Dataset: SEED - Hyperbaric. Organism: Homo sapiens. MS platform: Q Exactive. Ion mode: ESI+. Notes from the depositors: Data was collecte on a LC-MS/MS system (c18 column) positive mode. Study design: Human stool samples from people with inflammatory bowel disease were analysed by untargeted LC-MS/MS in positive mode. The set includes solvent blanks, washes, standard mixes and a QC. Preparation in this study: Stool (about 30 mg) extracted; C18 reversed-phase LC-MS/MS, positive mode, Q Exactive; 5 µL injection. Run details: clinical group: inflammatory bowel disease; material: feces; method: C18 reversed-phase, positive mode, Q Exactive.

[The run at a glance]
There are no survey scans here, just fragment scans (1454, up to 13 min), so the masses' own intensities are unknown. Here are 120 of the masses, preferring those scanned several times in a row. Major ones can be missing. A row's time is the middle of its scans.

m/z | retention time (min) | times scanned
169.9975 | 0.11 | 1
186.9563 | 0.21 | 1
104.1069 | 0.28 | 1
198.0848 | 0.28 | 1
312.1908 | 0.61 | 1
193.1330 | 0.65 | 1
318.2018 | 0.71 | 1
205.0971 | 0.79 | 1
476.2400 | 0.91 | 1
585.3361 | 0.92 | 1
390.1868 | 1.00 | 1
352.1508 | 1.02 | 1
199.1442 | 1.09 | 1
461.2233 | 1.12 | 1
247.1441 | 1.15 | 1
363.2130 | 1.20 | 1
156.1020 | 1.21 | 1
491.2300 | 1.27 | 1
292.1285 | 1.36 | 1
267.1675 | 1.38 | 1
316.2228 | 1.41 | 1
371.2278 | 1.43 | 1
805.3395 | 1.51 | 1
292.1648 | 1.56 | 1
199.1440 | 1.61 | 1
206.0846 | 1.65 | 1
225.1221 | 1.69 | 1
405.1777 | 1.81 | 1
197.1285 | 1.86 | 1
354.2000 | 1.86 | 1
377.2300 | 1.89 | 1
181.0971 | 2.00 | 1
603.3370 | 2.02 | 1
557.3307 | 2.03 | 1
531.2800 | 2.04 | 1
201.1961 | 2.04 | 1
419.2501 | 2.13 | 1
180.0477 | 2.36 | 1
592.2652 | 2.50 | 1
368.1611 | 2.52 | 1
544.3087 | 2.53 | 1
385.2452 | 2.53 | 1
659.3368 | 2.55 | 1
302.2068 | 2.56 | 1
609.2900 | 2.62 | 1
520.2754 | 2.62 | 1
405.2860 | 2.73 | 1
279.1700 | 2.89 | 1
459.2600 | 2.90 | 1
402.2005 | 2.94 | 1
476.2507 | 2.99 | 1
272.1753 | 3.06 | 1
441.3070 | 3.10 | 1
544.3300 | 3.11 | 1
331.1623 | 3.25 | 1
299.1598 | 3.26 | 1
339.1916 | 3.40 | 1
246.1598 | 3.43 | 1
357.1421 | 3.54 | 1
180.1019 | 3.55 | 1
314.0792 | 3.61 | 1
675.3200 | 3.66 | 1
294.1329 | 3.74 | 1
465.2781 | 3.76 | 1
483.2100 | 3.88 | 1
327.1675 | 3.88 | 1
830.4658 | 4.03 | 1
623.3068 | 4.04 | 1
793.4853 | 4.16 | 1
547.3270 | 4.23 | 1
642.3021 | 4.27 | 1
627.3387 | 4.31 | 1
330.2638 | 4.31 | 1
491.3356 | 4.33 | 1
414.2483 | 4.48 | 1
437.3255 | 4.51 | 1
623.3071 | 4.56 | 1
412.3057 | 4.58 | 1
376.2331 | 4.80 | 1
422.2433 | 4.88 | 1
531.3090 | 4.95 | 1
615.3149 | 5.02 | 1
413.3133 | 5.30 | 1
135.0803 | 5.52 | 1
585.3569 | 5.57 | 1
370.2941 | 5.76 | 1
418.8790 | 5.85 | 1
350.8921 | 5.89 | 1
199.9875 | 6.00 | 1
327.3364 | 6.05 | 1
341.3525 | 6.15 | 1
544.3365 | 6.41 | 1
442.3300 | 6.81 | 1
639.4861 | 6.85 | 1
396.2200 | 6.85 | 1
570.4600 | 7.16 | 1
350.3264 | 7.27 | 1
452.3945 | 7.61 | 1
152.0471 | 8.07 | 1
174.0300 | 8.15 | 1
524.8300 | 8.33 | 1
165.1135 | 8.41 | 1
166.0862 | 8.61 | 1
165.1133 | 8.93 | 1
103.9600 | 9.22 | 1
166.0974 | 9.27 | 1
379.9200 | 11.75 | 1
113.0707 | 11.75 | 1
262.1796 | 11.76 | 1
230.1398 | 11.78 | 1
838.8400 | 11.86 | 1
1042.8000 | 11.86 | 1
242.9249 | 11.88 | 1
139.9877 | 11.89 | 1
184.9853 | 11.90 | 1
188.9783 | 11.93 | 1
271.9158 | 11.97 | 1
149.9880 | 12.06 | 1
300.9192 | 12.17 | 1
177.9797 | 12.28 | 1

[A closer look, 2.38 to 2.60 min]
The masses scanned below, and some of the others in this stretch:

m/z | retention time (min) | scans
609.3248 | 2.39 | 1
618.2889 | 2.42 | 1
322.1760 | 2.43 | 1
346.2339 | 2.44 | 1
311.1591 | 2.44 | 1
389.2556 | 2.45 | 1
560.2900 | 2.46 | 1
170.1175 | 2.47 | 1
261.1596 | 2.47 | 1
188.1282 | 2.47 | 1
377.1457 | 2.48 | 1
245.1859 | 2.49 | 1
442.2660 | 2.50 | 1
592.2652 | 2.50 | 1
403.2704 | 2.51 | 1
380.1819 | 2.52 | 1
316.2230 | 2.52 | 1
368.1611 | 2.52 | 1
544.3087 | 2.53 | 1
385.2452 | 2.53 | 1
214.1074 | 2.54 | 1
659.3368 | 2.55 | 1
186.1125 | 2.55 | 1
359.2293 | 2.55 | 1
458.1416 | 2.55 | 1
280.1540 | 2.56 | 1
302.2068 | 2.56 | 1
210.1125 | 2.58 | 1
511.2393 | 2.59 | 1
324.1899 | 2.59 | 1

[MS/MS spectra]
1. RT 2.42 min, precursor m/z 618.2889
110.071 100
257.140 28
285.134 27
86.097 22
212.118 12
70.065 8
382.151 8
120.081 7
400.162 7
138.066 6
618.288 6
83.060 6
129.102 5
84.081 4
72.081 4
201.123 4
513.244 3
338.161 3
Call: C28H40N7O9+; most likely C28H39N7O9 as [M+H]+. No structure assigned. Estimated probability 0.99.
Peak formulas, by exact mass: 70.065: C4H8N+; 83.060: C4H7N2+; 84.081: C5H10N+; 86.097: C5H12N+; 110.071: C5H8N3+; 120.081: C8H10N+; 129.102: C6H13N2O+; 138.066: C6H8N3O+; 212.118: C13H14N3+; 257.140: C14H17N4O+; 618.288: C28H40N7O9+ (precursor)

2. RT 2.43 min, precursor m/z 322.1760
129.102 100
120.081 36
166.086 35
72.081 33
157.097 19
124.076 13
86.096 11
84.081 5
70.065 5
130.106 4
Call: Tentatively Val-Gly-Phe, CC(C)C(N)C(=O)NCC(=O)NC(Cc1ccccc1)C(=O)O or a related isomer (C16H23N3O4, [M+H]+). Estimated probability 0.68. Likely class: Polypeptides.
Peak formulas, by exact mass: 70.065: C4H8N+; 72.081: C4H10N+; 84.081: C5H10N+; 86.096: C5H12N+; 120.081: C8H10N+; 124.076: C7H10NO+ (loss of C9H14N2O3); 129.102: C6H13N2O+ (loss of C10H11NO3); 157.097: C7H13N2O2+ (loss of C9H11NO2); 166.086: C9H12NO2+ (loss of C7H12N2O2)

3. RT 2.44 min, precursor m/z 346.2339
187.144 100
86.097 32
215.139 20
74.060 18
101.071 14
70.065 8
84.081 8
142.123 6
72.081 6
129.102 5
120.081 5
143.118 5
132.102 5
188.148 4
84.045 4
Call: C16H32N3O5+; most likely C16H31N3O5 as [M+H]+. No structure assigned. Estimated probability 0.98.
Peak formulas, by exact mass: 70.065: C4H8N+; 72.081: C4H10N+; 74.060: C3H8NO+; 84.081: C5H10N+; 86.097: C5H12N+; 101.071: C4H9N2O+; 120.081: C8H10N+; 129.102: C6H13N2O+; 132.102: C6H14NO2+; 142.123: C8H16NO+; 143.118: C7H15N2O+; 187.144: C9H19N2O2+ (loss of C7H13NO3); 215.139: C10H19N2O3+ (loss of C6H13NO2)
Chance of each structure for C16H31N3O5 [M+H]+: Thr-Ile-Ile, CCC(C)C(NC(=O)C(NC(=O)C(N)C(C)O)C(C)CC)C(=O)O (0.13); Thr-Ile-Leu, CCC(C)C(NC(=O)C(N)C(C)O)C(=O)NC(CC(C)C)C(=O)O (0.07); Thr-Leu-Ile, CCC(C)C(NC(=O)C(CC(C)C)NC(=O)C(N)C(C)O)C(=O)O (0.05); other (0.75)

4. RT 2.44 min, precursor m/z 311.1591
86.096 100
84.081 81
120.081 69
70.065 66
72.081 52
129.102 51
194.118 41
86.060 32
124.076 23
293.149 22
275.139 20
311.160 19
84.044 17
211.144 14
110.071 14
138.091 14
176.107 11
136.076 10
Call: Ion formula probably C15H23N2O5+. Estimated probability 0.79.
Peak formulas, by exact mass: 70.065: C4H8N+; 72.081: C4H10N+; 84.044: C4H6NO+; 84.081: C5H10N+; 86.060: C4H8NO+; 86.096: C5H12N+; 120.081: C8H10N+ (loss of C7H13NO5); 124.076: C7H10NO+ (loss of C8H13NO4); 129.102: C6H13N2O+ (loss of C9H10O4); 136.076: C8H10NO+ (loss of C7H13NO4); 138.091: C8H12NO+ (loss of C7H11NO4); 176.107: C11H14NO+ (loss of C4H9NO4); 194.118: C11H16NO2+ (loss of C4H7NO3); 211.144: C11H19N2O2+ (loss of C4H4O3); 275.139: C15H19N2O3+ (loss of 2 H2O); 293.149: C15H21N2O4+ (loss of H2O); 311.160: C15H23N2O5+ (precursor)

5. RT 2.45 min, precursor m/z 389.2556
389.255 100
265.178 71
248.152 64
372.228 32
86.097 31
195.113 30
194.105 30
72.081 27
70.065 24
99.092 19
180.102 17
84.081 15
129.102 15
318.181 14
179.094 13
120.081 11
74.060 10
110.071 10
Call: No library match. Tentative formulas, best first: C21H33N4O3+ 0.60. The first would be C21H32N4O3 as [M+H]+. If C21H33N4O3+: fragments: 372.228 C21H30N3O3+, 318.181 C17H24N3O3+, 195.113 C10H15N2O2+, 180.102 C10H14NO2+, 129.102 C6H13N2O+, 120.081 C8H10N+, 110.071 C5H8N3+, 99.092 C5H11N2+, 86.097 C5H12N+, 84.081 C5H10N+, 74.060 C3H8NO+, 72.081 C4H10N+, 70.065 C4H8N+. Mass differences fit NH3 to 372.228.

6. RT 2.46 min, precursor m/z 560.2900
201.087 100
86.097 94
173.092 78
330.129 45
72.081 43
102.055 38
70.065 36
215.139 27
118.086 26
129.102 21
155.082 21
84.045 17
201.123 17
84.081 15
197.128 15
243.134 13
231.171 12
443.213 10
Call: C24H42N5O10+; most likely C24H41N5O10 as [M+H]+. No structure assigned. Estimated probability 0.96.
Peak formulas, by exact mass: 70.065: C4H8N+; 72.081: C4H10N+; 84.045: C4H6NO+; 84.081: C5H10N+; 86.097: C5H12N+; 102.055: C4H8NO2+; 118.086: C5H12NO2+; 129.102: C6H13N2O+; 155.082: C7H11N2O2+; 173.092: C7H13N2O3+; 197.128: C10H17N2O2+; 201.087: C8H13N2O4+; 201.123: C9H17N2O3+; 215.139: C10H19N2O3+; 231.171: C11H23N2O3+; 243.134: C11H19N2O4+; 330.129: C13H20N3O7+; 443.213: C19H31N4O8+ (loss of C5H11NO2)

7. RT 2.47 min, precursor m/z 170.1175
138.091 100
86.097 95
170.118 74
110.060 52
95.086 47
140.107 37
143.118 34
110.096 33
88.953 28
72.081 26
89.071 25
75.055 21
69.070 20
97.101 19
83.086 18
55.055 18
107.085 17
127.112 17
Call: The ion is C9H16NO2+. Estimated probability 1.00.
Peak formulas, by exact mass: 55.055: C4H7+ (loss of C5H9NO2); 69.070: C5H9+ (loss of C4H7NO2); 72.081: C4H10N+ (loss of C5H6O2); 83.086: C6H11+ (loss of C3H5NO2); 86.097: C5H12N+ (loss of C4H4O2); 95.086: C7H11+ (loss of C2H5NO2); 97.101: C7H13+ (loss of C2H3NO2); 107.085: C8H11+ (loss of CH5NO2); 110.060: C6H8NO+ (loss of C3H8O); 110.096: C7H12N+ (loss of C2H4O2); 127.112: C8H15O+ (loss of HNCO); 138.091: C8H12NO+ (loss of CH4O); 140.107: C8H14NO+ (loss of CH2O); 170.118: C9H16NO2+ (precursor)

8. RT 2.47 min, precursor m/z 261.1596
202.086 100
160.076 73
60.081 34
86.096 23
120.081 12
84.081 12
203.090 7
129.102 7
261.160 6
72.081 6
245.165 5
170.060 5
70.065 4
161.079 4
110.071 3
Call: Likely COC(=O)C(Cc1c[nH]c2ccccc12)[N+](C)(C)C (C15H21N2O2, [M]+). Estimated probability 0.70. Likely class: Carboxylic acids and derivatives.
Peak formulas, by exact mass: 60.081: C3H10N+ protonated trimethylamine; 70.065: C4H8N+ (loss of C11H13NO2); 72.081: C4H10N+ (loss of C11H11NO2); 84.081: C5H10N+ (loss of C10H11NO2); 86.096: C5H12N+ (loss of C10H9NO2); 120.081: C8H10N+ (loss of C7H11NO2); 129.102: C6H13N2O+ (loss of C9H8O); 160.076: C10H10NO+ (loss of C5H11NO); 202.086: C12H12NO2+ (loss of C3H9N); 261.160: C15H21N2O2+ (precursor)
Chance of each structure for C15H21N2O2 [M]+: COC(=O)C(Cc1c[nH]c2ccccc12)[N+](C)(C)C (0.70); other (0.30)

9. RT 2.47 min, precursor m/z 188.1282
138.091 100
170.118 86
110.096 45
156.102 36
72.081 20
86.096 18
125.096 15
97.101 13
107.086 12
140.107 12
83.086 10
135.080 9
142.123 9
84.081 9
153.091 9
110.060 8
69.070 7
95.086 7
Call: C9H18NO3+; most likely C9H17NO3 as [M+H]+. No structure assigned. Estimated probability 0.95.
Peak formulas, by exact mass: 69.070: C5H9+ (loss of C4H9NO3); 72.081: C4H10N+ (loss of C5H8O3); 83.086: C6H11+ (loss of C3H7NO3); 84.081: C5H10N+ (loss of C4H8O3); 86.096: C5H12N+ (loss of C4H6O3); 95.086: C7H11+ (loss of C2H7NO3); 97.101: C7H13+ (loss of C2H5NO3); 107.086: C8H11+; 110.060: C6H8NO+; 110.096: C7H12N+ (loss of C2H6O3); 125.096: C8H13O+ (loss of CH5NO2); 135.080: C9H11O+ (loss of 2 H2O + NH3); 138.091: C8H12NO+; 140.107: C8H14NO+ (loss of CH4O2); 142.123: C8H16NO+ (loss of CH2O2); 153.091: C9H13O2+ (loss of H2O + NH3); 156.102: C8H14NO2+ (loss of CH4O); 170.118: C9H16NO2+ (loss of H2O)

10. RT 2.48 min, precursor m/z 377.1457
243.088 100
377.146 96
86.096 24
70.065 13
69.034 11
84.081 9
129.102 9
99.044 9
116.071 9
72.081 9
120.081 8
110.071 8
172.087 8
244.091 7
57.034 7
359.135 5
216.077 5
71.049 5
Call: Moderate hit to Riboflavin, Cc1cc2nc3c(O)nc(=O)nc-3n(CC(O)C(O)C(O)CO)c2cc1C; C17H20N4O6 as [M+H]+. The formula is firmer than the structure.
Peak formulas, by exact mass: 57.034: C3H5O+; 69.034: C4H5O+; 71.049: C4H7O+; 99.044: C5H7O2+; 172.087: C10H10N3+; 216.077: C11H10N3O2+ (loss of C6H11NO4); 243.088: C12H11N4O2+ (loss of C5H10O4); 359.135: C17H19N4O5+ (loss of H2O); 377.146: C17H21N4O6+ (precursor)

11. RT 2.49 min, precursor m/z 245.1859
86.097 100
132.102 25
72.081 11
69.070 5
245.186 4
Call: Level 2: H-Leu-Ile-OH | C12H24N2O3 | [M+H]+ | CCC(C)C(NC(=O)C(N)CC(C)C)C(=O)O A positional isomer or stereoisomer could give the same spectrum.
Peak formulas, by exact mass: 69.070: C5H9+ (loss of C7H16N2O3); 72.081: C4H10N+ (loss of C8H15NO3); 86.097: C5H12N+ (loss of C7H13NO3); 132.102: C6H14NO2+ (loss of C6H11NO); 245.186: C12H25N2O3+ (precursor)

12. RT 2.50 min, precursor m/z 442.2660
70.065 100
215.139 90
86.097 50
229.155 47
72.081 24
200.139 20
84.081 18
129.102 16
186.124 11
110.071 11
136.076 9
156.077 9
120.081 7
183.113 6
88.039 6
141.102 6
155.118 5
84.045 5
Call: C20H36N5O6+; most likely C20H35N5O6 as [M+H]+. No structure assigned. Estimated probability 0.94.
Peak formulas, by exact mass: 70.065: C4H8N+; 72.081: C4H10N+; 84.045: C4H6NO+; 84.081: C5H10N+; 86.097: C5H12N+; 88.039: C3H6NO2+; 110.071: C5H8N3+; 120.081: C8H10N+; 129.102: C6H13N2O+; 136.076: C8H10NO+; 141.102: C7H13N2O+; 155.118: C8H15N2O+; 156.077: C6H10N3O2+; 183.113: C9H15N2O2+; 186.124: C8H16N3O2+; 200.139: C9H18N3O2+; 215.139: C10H19N2O3+; 229.155: C11H21N2O3+
Chance of each structure for C20H35N5O6 [M+H]+: CCC(C)C(NC(=O)C1CCCN1C(=O)C(NC(=O)C(N)CC(N)=O)C(C)C)C(=O)O (in silico) (0.10); CC(C)CC(NC(=O)C1CCCN1C(=O)C(NC(=O)C(N)CC(N)=O)C(C)C)C(=O)O (in silico) (0.05); other (0.85)

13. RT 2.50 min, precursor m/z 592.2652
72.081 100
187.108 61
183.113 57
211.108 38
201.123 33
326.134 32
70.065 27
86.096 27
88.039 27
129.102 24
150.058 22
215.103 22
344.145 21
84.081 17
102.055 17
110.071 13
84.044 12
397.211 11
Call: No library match. Tentative formulas, best first: C32H38N3O8+ 0.14. Fragments with one fitting formula: 129.102 C6H13N2O+, 110.071 C5H8N3+, 102.055 C4H8NO2+, 88.039 C3H6NO2+, 86.096 C5H12N+, 84.081 C5H10N+, 84.044 C4H6NO+, 72.081 C4H10N+, 70.065 C4H8N+. Possible markers: 86.096 (leucine or isoleucine immonium), 84.081 (lysine or pipecolate immonium), 70.065 (proline immonium).

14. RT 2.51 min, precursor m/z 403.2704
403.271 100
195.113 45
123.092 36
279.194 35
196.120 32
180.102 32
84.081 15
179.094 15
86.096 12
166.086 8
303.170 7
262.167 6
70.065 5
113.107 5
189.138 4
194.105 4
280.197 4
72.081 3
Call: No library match. Tentative formulas, best first: C22H35N4O3+ 0.89. The first would be C22H34N4O3 as [M+H]+. If C22H35N4O3+: assigned ions: 303.170 C17H23N2O3+, 195.113 C10H15N2O2+, 189.138 C12H17N2+, 180.102 C10H14NO2+, 166.086 C9H12NO2+, 123.092 C7H11N2+, 113.107 C6H13N2+, 86.096 C5H12N+, 84.081 C5H10N+, 72.081 C4H10N+, 70.065 C4H8N+.

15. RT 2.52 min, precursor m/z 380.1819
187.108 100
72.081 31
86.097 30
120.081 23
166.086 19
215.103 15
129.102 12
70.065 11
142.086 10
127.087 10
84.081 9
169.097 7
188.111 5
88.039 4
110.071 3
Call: Tentatively Asp-Val-Phe, CC(C)C(NC(=O)C(N)CC(=O)O)C(=O)NC(Cc1ccccc1)C(=O)O or a related isomer (C18H25N3O6, [M+H]+). Estimated probability 0.67. Likely class: Polypeptides.
Peak formulas, by exact mass: 70.065: C4H8N+; 72.081: C4H10N+; 84.081: C5H10N+; 86.097: C5H12N+; 88.039: C3H6NO2+; 120.081: C8H10N+; 127.087: C6H11N2O+; 129.102: C6H13N2O+; 142.086: C7H12NO2+; 166.086: C9H12NO2+; 169.097: C8H13N2O2+; 187.108: C8H15N2O3+ (loss of C10H11NO3); 215.103: C9H15N2O4+ (loss of C9H11NO2)

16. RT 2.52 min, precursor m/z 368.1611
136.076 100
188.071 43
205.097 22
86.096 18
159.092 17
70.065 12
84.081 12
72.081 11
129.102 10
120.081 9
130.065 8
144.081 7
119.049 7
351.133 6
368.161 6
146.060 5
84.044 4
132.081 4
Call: Likely YW dipeptide, NC(Cc1ccc(O)cc1)C(=O)NC(Cc1c[nH]c2ccccc12)C(=O)O or a close isomer (C20H21N3O4, [M+H]+). Estimated probability 0.71.
Peak formulas, by exact mass: 70.065: C4H8N+; 72.081: C4H10N+; 84.044: C4H6NO+; 84.081: C5H10N+; 86.096: C5H12N+; 119.049: C8H7O+; 120.081: C8H10N+; 129.102: C6H13N2O+; 130.065: C9H8N+; 132.081: C9H10N+; 136.076: C8H10NO+; 144.081: C10H10N+; 146.060: C9H8NO+; 159.092: C10H11N2+; 188.071: C11H10NO2+ (loss of C9H12N2O2); 205.097: C11H13N2O2+ (loss of C9H9NO2); 351.133: C20H19N2O4+ (loss of NH3); 368.161: C20H22N3O4+ (precursor)

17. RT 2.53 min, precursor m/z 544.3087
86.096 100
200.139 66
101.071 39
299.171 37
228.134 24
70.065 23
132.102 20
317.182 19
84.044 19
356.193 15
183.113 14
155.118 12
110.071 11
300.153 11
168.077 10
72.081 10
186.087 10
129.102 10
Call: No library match. No formula scored well. Fragments with one fitting formula: 168.077 C7H10N3O2+, 155.118 C8H15N2O+, 132.102 C6H14NO2+, 129.102 C6H13N2O+, 110.071 C5H8N3+, 101.071 C4H9N2O+, 86.096 C5H12N+, 84.044 C4H6NO+, 72.081 C4H10N+, 70.065 C4H8N+. Possible markers: 86.096 (leucine or isoleucine immonium), 84.044 (glutamate or glutamine fragment), 70.065 (proline immonium).

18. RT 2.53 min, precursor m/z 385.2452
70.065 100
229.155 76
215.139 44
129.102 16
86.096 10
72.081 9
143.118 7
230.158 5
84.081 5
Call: C18H33N4O5+; most likely C18H32N4O5 as [M+H]+. No structure assigned. Estimated probability 1.00. Likely class: Polypeptides.
Peak formulas, by exact mass: 70.065: C4H8N+; 72.081: C4H10N+; 84.081: C5H10N+; 86.096: C5H12N+; 129.102: C6H13N2O+; 143.118: C7H15N2O+; 215.139: C10H19N2O3+ (loss of C8H14N2O2); 229.155: C11H21N2O3+ (loss of C7H12N2O2)
Chance of each structure for C18H32N4O5 [M+H]+: CC(C)CC(NC(=O)C1CCCN1C(=O)CNC(=O)C(N)C(C)C)C(=O)O (in silico) (0.04); CCC(C)C(NC(=O)C1CCCN1C(=O)CNC(=O)C(N)C(C)C)C(=O)O (in silico) (0.04); CCC(C)C(NC(=O)C1CCCN1C(=O)C(NC(=O)CN)C(C)C)C(=O)O (in silico) (0.03); other (0.89)

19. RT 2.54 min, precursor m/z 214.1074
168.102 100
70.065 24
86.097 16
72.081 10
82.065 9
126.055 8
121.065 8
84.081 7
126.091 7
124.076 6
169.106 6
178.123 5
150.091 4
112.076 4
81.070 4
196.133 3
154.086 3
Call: C10H16NO4+; most likely C10H15NO4 as [M+H]+. No structure assigned. Estimated probability 0.95. Likely class: Carboxylic acids and derivatives.
Peak formulas, by exact mass: 70.065: C4H8N+ (loss of C6H8O4); 72.081: C4H10N+ (loss of C6H6O4); 82.065: C5H8N+ (loss of C5H8O4); 84.081: C5H10N+ (loss of C5H6O4); 86.097: C5H12N+ (loss of C5H4O4); 121.065: C8H9O+ (loss of C2H7NO3); 124.076: C7H10NO+ (loss of C3H6O3); 126.055: C6H8NO2+ (loss of C4H8O2); 126.091: C7H12NO+ (loss of C3H4O3); 168.102: C9H14NO2+ (loss of CH2O2)

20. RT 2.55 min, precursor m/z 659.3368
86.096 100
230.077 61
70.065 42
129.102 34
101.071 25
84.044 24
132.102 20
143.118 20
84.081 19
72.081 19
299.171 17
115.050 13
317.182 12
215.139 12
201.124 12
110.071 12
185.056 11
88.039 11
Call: The ion is C27H47N8O11+. Estimated probability 0.99.
Peak formulas, by exact mass: 70.065: C4H8N+; 72.081: C4H10N+; 84.044: C4H6NO+; 84.081: C5H10N+; 86.096: C5H12N+; 88.039: C3H6NO2+; 101.071: C4H9N2O+; 110.071: C5H8N3+; 115.050: C4H7N2O2+; 129.102: C6H13N2O+; 132.102: C6H14NO2+; 143.118: C7H15N2O+; 201.124: C9H17N2O3+; 215.139: C10H19N2O3+; 230.077: C8H12N3O5+; 317.182: C13H25N4O5+

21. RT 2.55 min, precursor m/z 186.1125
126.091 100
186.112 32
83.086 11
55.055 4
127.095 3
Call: The ion is C9H16NO3+. Estimated probability 0.99.
Peak formulas, by exact mass: 83.086: C6H11+ (loss of C3H5NO3); 126.091: C7H12NO+ (loss of C2H4O2); 186.112: C9H16NO3+ (precursor)

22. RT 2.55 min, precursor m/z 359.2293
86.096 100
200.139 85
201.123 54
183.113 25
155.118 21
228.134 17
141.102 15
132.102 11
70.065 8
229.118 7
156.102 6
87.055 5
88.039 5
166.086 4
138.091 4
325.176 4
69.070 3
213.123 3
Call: Tentatively Asn-Leu-Ile, CCC(C)C(NC(=O)C(CC(C)C)NC(=O)C(N)CC(N)=O)C(=O)O or a related isomer (C16H30N4O5, [M+H]+). Estimated probability 0.52.
Peak formulas, by exact mass: 70.065: C4H8N+; 86.096: C5H12N+; 87.055: C3H7N2O+; 88.039: C3H6NO2+; 132.102: C6H14NO2+; 138.091: C8H12NO+; 141.102: C7H13N2O+; 155.118: C8H15N2O+; 156.102: C8H14NO2+; 166.086: C9H12NO2+ (loss of C7H19N3O3); 183.113: C9H15N2O2+ (loss of C7H16N2O3); 200.139: C9H18N3O2+ (loss of C7H13NO3); 201.123: C9H17N2O3+ (loss of C7H14N2O2); 228.134: C10H18N3O3+ (loss of C6H13NO2); 229.118: C10H17N2O4+ (loss of C6H14N2O)

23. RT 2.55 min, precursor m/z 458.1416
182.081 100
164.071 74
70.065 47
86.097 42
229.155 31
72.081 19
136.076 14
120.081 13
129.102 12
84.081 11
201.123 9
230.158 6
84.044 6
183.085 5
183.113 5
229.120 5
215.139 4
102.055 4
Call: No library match. Tentative formulas, best first: C19H28N3O6S2+ 0.17. Fragments with one fitting formula: 136.076 C8H10NO+, 129.102 C6H13N2O+, 120.081 C8H10N+, 86.097 C5H12N+, 84.081 C5H10N+, 84.044 C4H6NO+, 72.081 C4H10N+, 70.065 C4H8N+. Possible markers: 86.097 (leucine or isoleucine immonium), 70.065 (proline immonium).

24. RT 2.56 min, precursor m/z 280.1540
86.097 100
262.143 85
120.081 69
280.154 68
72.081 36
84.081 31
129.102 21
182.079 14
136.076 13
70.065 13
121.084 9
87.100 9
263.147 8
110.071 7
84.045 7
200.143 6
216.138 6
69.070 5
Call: The ion is C15H22NO4+. Estimated probability 0.99.
Peak formulas, by exact mass: 69.070: C5H9+; 70.065: C4H8N+; 72.081: C4H10N+; 84.045: C4H6NO+ (loss of C11H16O3); 84.081: C5H10N+ (loss of C10H12O4); 86.097: C5H12N+ (loss of C10H10O4); 120.081: C8H10N+ (loss of C7H12O4); 136.076: C8H10NO+ (loss of C7H12O3); 200.143: C14H18N+ (loss of CH4O4); 216.138: C14H18NO+ (loss of CH2O2 + H2O); 262.143: C15H20NO3+ (loss of H2O); 280.154: C15H22NO4+ (precursor)

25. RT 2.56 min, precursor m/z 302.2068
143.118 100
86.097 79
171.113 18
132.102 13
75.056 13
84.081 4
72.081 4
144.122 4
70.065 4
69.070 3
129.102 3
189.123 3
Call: C14H28N3O4+; most likely C14H27N3O4 as [M+H]+. No structure assigned. Estimated probability 0.99.
Peak formulas, by exact mass: 75.056: C2H7N2O+; 84.081: C5H10N+; 86.097: C5H12N+; 132.102: C6H14NO2+ (loss of C8H14N2O2); 143.118: C7H15N2O+ (loss of C7H13NO3); 171.113: C8H15N2O2+ (loss of C6H13NO2)
Chance of each structure for C14H27N3O4 [M+H]+: Gly-Ile-Ile, CCC(C)C(NC(=O)C(NC(=O)CN)C(C)CC)C(=O)O (0.17); Gly-Leu-Ile, CCC(C)C(NC(=O)C(CC(C)C)NC(=O)CN)C(=O)O (0.05); Gly-Ile-Leu, CCC(C)C(NC(=O)CN)C(=O)NC(CC(C)C)C(=O)O (0.04); other (0.74)

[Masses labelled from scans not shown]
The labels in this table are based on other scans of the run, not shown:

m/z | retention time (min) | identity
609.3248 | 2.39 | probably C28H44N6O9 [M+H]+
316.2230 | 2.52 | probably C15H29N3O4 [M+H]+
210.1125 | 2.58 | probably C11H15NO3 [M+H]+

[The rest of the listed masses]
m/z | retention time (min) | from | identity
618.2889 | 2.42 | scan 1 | probably C28H39N7O9 [M+H]+
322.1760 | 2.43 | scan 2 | tentatively Val-Gly-Phe or an isomer, C16H23N3O4 [M+H]+
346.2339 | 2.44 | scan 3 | probably C16H31N3O5 [M+H]+
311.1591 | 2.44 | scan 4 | tentatively C15H23N2O5+
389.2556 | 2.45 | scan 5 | unknown
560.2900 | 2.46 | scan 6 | probably C24H41N5O10 [M+H]+
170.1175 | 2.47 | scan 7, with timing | probably [M+H-H2O]+ of the molecule that gives 188.1282 (C9H17NO3)
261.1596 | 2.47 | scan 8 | likely COC(=O)C(Cc1c[nH]c2ccccc12)[N+](C)(C)C, C15H21N2O2 [M]+
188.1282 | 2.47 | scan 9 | probably C9H17NO3 [M+H]+
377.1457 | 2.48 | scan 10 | tentatively Riboflavin or an isomer, C17H20N4O6 [M+H]+
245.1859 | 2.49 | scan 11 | putatively H-Leu-Ile-OH or an isomer, C12H24N2O3 [M+H]+
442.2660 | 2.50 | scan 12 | probably C20H35N5O6 [M+H]+
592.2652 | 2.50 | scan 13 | unknown
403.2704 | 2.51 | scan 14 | unknown
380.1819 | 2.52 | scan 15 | tentatively Asp-Val-Phe or an isomer, C18H25N3O6 [M+H]+
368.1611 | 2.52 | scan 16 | likely YW dipeptide or an isomer, C20H21N3O4 [M+H]+
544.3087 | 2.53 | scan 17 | unknown
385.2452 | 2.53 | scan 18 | probably C18H32N4O5 [M+H]+
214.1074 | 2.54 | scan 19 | probably C10H15NO4 [M+H]+
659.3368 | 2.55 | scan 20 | C27H47N8O11+
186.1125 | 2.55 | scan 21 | C9H16NO3+
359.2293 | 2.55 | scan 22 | tentatively Asn-Leu-Ile or an isomer, C16H30N4O5 [M+H]+
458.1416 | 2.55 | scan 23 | unknown
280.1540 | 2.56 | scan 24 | C15H22NO4+
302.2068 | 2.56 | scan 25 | probably C14H27N3O4 [M+H]+
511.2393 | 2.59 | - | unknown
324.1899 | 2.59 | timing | probably [M+Na]+ of the molecule that gives 302.2068 (C14H27N3O4)

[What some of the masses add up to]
- At 2.47 min, 2 masses probably come from one molecule, C9H17NO3: 188.1282 [M+H]+ and 170.1175 [M+H-H2O]+.
- At 2.56 min, 2 masses probably come from one molecule, C14H27N3O4: 302.2068 [M+H]+ and 324.1899 [M+Na]+.